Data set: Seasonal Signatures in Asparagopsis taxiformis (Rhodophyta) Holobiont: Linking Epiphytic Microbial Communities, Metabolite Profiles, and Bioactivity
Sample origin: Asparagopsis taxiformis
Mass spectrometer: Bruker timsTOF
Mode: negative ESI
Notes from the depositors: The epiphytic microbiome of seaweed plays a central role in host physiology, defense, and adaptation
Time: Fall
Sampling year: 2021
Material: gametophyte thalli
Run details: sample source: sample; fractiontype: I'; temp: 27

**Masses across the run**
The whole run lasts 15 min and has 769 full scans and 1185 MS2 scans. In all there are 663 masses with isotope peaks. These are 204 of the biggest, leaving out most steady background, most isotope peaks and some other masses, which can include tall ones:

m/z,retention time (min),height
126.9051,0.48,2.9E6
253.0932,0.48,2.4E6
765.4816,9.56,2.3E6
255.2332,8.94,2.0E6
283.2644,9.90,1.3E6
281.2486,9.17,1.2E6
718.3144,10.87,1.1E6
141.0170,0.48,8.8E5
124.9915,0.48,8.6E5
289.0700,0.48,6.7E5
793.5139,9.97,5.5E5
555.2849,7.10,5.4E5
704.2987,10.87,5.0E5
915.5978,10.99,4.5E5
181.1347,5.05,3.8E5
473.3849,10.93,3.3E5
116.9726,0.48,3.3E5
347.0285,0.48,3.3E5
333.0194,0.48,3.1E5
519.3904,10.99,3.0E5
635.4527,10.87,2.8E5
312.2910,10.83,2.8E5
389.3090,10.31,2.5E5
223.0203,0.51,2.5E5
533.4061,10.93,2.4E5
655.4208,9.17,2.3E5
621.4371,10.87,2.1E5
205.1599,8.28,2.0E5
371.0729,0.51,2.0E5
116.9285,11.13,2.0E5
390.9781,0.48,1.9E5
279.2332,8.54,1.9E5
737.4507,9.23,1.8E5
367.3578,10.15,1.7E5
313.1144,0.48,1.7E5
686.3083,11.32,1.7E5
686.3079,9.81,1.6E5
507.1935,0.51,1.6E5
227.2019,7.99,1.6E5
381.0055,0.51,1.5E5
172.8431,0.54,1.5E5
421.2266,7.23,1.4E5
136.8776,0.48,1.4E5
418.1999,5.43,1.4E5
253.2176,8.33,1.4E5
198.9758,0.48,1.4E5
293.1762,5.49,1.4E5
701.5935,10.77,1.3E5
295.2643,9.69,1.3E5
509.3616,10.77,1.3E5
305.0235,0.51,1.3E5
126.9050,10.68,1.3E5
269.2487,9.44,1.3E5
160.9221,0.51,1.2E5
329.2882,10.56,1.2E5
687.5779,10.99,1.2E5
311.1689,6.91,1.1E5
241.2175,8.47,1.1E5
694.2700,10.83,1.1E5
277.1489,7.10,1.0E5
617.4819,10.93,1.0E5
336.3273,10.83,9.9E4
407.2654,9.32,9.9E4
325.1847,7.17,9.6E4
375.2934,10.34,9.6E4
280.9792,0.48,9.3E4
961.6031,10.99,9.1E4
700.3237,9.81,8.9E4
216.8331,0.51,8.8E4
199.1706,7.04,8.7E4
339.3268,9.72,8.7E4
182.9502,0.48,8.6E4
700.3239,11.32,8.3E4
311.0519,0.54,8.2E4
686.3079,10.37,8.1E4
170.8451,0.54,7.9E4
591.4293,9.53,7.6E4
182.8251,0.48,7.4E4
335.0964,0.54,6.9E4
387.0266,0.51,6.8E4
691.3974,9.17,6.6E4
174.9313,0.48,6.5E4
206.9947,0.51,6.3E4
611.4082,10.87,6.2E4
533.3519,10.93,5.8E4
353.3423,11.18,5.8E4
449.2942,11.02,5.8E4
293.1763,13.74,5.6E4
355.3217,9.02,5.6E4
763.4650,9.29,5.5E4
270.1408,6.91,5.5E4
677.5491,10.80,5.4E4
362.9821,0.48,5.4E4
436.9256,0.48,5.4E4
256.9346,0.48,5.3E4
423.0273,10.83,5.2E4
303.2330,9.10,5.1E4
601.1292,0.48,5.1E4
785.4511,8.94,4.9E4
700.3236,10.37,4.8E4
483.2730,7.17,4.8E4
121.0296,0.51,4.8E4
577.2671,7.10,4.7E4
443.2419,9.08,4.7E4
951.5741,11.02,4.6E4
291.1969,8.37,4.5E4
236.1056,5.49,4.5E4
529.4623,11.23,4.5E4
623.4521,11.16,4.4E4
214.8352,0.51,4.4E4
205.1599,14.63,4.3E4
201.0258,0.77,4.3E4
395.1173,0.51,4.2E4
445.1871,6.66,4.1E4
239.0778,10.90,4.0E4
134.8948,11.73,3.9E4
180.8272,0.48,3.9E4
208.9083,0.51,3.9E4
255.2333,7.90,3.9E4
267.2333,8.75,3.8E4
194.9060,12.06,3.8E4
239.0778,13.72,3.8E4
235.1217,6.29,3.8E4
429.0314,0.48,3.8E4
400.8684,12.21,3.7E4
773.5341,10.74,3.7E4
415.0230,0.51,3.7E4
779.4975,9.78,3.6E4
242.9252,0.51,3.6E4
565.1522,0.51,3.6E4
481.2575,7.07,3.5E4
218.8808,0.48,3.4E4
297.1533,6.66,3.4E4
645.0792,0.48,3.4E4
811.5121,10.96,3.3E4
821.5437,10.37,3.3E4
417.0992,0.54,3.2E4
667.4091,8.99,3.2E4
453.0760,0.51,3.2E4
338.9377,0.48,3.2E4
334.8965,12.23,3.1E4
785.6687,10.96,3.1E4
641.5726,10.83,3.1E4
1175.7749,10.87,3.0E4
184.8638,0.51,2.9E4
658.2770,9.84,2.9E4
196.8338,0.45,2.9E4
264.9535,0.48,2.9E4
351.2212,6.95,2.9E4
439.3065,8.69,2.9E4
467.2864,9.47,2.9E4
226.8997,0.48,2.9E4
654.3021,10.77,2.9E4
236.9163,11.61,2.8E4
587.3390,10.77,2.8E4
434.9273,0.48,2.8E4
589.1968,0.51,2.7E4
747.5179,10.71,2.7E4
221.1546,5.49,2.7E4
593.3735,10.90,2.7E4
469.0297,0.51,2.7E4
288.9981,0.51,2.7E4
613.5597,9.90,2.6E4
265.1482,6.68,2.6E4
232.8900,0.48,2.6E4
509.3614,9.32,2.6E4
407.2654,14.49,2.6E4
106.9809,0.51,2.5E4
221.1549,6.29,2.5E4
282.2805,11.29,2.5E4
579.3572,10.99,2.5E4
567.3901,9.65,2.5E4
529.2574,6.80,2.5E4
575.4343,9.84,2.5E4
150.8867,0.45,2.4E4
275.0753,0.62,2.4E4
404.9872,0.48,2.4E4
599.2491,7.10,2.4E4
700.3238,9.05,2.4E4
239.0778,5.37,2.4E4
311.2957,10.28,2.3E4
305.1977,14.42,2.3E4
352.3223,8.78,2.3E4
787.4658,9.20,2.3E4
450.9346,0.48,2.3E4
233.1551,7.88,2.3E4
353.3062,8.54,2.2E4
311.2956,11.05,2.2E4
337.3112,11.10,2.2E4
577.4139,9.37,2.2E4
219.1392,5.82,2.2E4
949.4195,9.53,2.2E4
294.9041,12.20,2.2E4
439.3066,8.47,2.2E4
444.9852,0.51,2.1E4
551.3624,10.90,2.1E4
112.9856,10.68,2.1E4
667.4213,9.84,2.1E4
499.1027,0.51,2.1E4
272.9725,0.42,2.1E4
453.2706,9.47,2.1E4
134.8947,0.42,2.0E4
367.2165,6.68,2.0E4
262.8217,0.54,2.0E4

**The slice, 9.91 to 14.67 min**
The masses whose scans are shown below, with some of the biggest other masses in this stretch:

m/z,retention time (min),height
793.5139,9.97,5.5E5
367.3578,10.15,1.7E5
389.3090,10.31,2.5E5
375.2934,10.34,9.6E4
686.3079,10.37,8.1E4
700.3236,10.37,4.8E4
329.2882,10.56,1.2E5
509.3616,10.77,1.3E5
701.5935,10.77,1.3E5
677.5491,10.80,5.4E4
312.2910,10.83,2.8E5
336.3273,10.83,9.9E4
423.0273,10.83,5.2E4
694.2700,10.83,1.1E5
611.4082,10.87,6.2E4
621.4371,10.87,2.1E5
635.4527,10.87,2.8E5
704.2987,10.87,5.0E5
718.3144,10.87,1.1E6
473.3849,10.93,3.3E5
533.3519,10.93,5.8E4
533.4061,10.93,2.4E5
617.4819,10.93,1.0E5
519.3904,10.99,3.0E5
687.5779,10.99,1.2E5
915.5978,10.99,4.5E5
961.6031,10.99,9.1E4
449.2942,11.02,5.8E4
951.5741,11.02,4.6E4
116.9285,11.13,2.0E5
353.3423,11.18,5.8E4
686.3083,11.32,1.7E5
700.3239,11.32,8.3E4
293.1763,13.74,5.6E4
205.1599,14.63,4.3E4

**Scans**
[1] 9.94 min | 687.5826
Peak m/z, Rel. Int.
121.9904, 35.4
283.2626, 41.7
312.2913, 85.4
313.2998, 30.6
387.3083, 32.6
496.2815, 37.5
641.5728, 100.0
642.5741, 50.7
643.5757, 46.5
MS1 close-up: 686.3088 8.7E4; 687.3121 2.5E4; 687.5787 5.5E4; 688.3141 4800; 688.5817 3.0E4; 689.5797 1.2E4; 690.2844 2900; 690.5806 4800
Likely inorganic or metal-containing ion. This scan alone may not settle the call. (p = 0.78)

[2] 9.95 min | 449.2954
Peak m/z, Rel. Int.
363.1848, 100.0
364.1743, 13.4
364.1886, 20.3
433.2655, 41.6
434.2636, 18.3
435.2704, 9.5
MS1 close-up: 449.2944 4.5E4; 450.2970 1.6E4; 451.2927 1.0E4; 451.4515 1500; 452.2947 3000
Candidate ion formulas, none certain: C24H41N4O2S-, score 0.12.

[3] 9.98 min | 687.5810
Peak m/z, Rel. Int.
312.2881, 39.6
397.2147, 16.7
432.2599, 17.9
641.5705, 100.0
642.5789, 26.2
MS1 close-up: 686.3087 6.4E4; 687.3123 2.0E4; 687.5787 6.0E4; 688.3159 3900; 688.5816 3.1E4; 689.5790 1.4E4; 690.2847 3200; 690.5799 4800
Likely inorganic or metal-containing ion. (p = 0.80)

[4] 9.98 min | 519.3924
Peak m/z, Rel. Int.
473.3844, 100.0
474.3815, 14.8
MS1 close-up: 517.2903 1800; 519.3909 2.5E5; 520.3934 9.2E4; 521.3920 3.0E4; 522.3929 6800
Best ion formula, uncertain: C28H55O8-. (p = 0.66).
Peak formulas, by exact mass: 473.3844: C27H53O6- (CH2O2 lost)

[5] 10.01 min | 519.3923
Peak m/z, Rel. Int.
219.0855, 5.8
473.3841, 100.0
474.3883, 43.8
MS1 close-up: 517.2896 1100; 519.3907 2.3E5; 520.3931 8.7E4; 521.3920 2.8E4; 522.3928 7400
Best ion formula, uncertain: C28H55O8-. (p = 0.65).
Peak formulas, by exact mass: 473.3841: C27H53O6- (CH2O2 lost)

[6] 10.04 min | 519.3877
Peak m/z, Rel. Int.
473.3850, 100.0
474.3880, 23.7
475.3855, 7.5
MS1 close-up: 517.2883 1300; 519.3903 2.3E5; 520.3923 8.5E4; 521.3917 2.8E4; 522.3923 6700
Best ion formula, uncertain: C28H55O8-. (p = 0.72).
Peak formulas, by exact mass: 473.3850: C27H53O6- (CH2O2 lost)

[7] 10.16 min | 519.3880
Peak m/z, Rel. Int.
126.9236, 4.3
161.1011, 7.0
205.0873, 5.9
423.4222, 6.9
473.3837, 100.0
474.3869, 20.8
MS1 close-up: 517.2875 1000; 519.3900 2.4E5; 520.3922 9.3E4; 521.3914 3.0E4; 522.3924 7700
Best ion formula, uncertain: C28H55O8-. (p = 0.72).
Peak formulas, by exact mass: 205.0873: C12H13O3-; 473.3837: C27H53O6- (CH2O2 lost)

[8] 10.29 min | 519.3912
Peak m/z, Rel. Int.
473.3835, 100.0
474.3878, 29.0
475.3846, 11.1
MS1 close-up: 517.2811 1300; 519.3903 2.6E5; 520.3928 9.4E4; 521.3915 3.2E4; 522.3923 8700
Best ion formula, uncertain: C28H55O8-. (p = 0.72).
Peak formulas, by exact mass: 473.3835: C27H53O6- (CH2O2 lost)

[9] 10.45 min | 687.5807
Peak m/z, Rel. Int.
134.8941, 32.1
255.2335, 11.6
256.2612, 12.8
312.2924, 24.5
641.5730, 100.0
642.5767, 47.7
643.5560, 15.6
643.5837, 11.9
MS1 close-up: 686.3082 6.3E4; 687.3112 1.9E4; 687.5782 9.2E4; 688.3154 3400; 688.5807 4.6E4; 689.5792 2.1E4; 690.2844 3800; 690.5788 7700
Likely inorganic or metal-containing ion. (p = 0.80)

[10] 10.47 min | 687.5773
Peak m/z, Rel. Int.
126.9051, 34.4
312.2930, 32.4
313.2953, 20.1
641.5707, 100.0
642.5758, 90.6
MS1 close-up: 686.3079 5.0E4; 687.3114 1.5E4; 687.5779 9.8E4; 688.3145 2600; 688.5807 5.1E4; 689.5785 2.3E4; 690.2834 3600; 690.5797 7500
Best ion formula, uncertain: C40H79O8-. This scan alone may not settle the call.

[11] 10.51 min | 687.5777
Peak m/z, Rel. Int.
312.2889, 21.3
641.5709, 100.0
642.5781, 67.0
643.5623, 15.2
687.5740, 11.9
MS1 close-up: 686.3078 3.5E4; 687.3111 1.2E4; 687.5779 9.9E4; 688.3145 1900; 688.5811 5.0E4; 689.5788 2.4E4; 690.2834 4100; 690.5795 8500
Likely inorganic or metal-containing ion. (p = 0.80)

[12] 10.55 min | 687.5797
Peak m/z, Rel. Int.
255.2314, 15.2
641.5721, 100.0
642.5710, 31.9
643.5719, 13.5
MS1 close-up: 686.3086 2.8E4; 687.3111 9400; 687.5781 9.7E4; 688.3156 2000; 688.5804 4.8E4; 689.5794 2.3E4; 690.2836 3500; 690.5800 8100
Likely inorganic or metal-containing ion. (p = 0.80)

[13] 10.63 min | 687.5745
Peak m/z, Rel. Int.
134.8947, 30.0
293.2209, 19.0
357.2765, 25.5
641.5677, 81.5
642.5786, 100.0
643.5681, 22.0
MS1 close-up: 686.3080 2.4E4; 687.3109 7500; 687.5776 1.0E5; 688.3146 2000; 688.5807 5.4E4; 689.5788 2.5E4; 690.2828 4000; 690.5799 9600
Likely inorganic or metal-containing ion. (p = 0.80)

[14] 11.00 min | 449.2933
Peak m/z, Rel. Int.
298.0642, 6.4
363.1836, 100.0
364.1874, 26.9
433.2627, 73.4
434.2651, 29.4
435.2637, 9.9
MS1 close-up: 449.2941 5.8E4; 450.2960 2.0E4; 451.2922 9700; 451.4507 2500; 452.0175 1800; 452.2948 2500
Candidate ion formulas, none certain: C27H37N4O2-, score 0.19.

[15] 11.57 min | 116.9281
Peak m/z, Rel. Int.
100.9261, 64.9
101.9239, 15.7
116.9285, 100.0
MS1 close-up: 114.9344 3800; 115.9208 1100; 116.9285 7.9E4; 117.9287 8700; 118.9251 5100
Likely inorganic or metal-containing ion. (p = 0.80)

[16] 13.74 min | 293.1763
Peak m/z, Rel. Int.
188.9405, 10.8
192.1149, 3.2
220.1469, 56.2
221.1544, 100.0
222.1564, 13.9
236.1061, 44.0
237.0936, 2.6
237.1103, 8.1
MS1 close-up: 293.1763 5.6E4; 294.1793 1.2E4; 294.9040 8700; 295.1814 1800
Composition C17H25O4-; not identified further. (p = 1.00).
Peak formulas, by exact mass: 220.1469: C14H20O2-•; 221.1544: C14H21O2- (C3H4O2 lost); 236.1061: C13H16O4-•

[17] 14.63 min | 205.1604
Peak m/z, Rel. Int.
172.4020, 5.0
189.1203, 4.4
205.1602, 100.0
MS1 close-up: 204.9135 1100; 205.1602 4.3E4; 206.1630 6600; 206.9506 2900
Composition C14H21O-; not identified further. This scan alone may not settle the call.

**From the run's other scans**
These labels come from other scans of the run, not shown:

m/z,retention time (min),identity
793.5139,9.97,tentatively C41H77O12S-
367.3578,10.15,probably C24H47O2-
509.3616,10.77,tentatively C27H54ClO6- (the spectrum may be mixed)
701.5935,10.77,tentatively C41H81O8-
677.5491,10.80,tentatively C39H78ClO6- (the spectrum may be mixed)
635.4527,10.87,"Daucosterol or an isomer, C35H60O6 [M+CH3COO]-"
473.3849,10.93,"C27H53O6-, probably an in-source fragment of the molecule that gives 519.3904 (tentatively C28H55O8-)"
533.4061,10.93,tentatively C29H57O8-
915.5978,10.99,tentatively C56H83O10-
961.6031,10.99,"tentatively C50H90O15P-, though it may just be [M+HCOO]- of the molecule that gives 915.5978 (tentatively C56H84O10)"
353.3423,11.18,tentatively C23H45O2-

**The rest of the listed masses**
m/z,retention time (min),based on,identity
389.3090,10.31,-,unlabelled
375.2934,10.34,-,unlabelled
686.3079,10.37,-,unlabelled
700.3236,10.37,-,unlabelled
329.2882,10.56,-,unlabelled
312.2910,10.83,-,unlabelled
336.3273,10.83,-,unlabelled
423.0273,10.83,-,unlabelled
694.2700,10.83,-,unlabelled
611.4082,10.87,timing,probably [M+Cl]- of the molecule that gives 635.4527 (Daucosterol or an isomer)
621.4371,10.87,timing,probably [M+HCOO]- of the molecule that gives 635.4527 (Daucosterol or an isomer)
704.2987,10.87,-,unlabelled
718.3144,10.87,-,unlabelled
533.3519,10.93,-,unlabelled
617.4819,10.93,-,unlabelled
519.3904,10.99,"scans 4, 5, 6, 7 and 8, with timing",probably [M+HCOO]- of the molecule that gives 533.4061 (tentatively C27H54O6)
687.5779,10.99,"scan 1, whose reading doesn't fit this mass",unlabelled
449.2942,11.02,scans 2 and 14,unlabelled
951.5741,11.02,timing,probably [M+Cl]- of the molecule that gives 915.5978 (tentatively C56H84O10)
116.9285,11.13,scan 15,probably an inorganic or metal-containing ion
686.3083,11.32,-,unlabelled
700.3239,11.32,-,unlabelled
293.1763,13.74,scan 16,C17H25O4-
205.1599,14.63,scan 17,probably C14H21O-

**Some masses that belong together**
- At 10.87 min, 3 masses probably come from one molecule, Daucosterol or an isomer (C35H60O6): 635.4527 [M+CH3COO]-, 621.4371 [M+HCOO]- and 611.4082 [M+Cl]-.
- At 10.93 min, 2 masses probably come from one molecule, C27H54O6: 533.4061 [M+CH3COO]- and 519.3904 [M+HCOO]-.
- At 10.99 min, 2 masses probably come from one molecule, C56H84O10: 915.5978 [M-H]- and 951.5741 [M+Cl]-.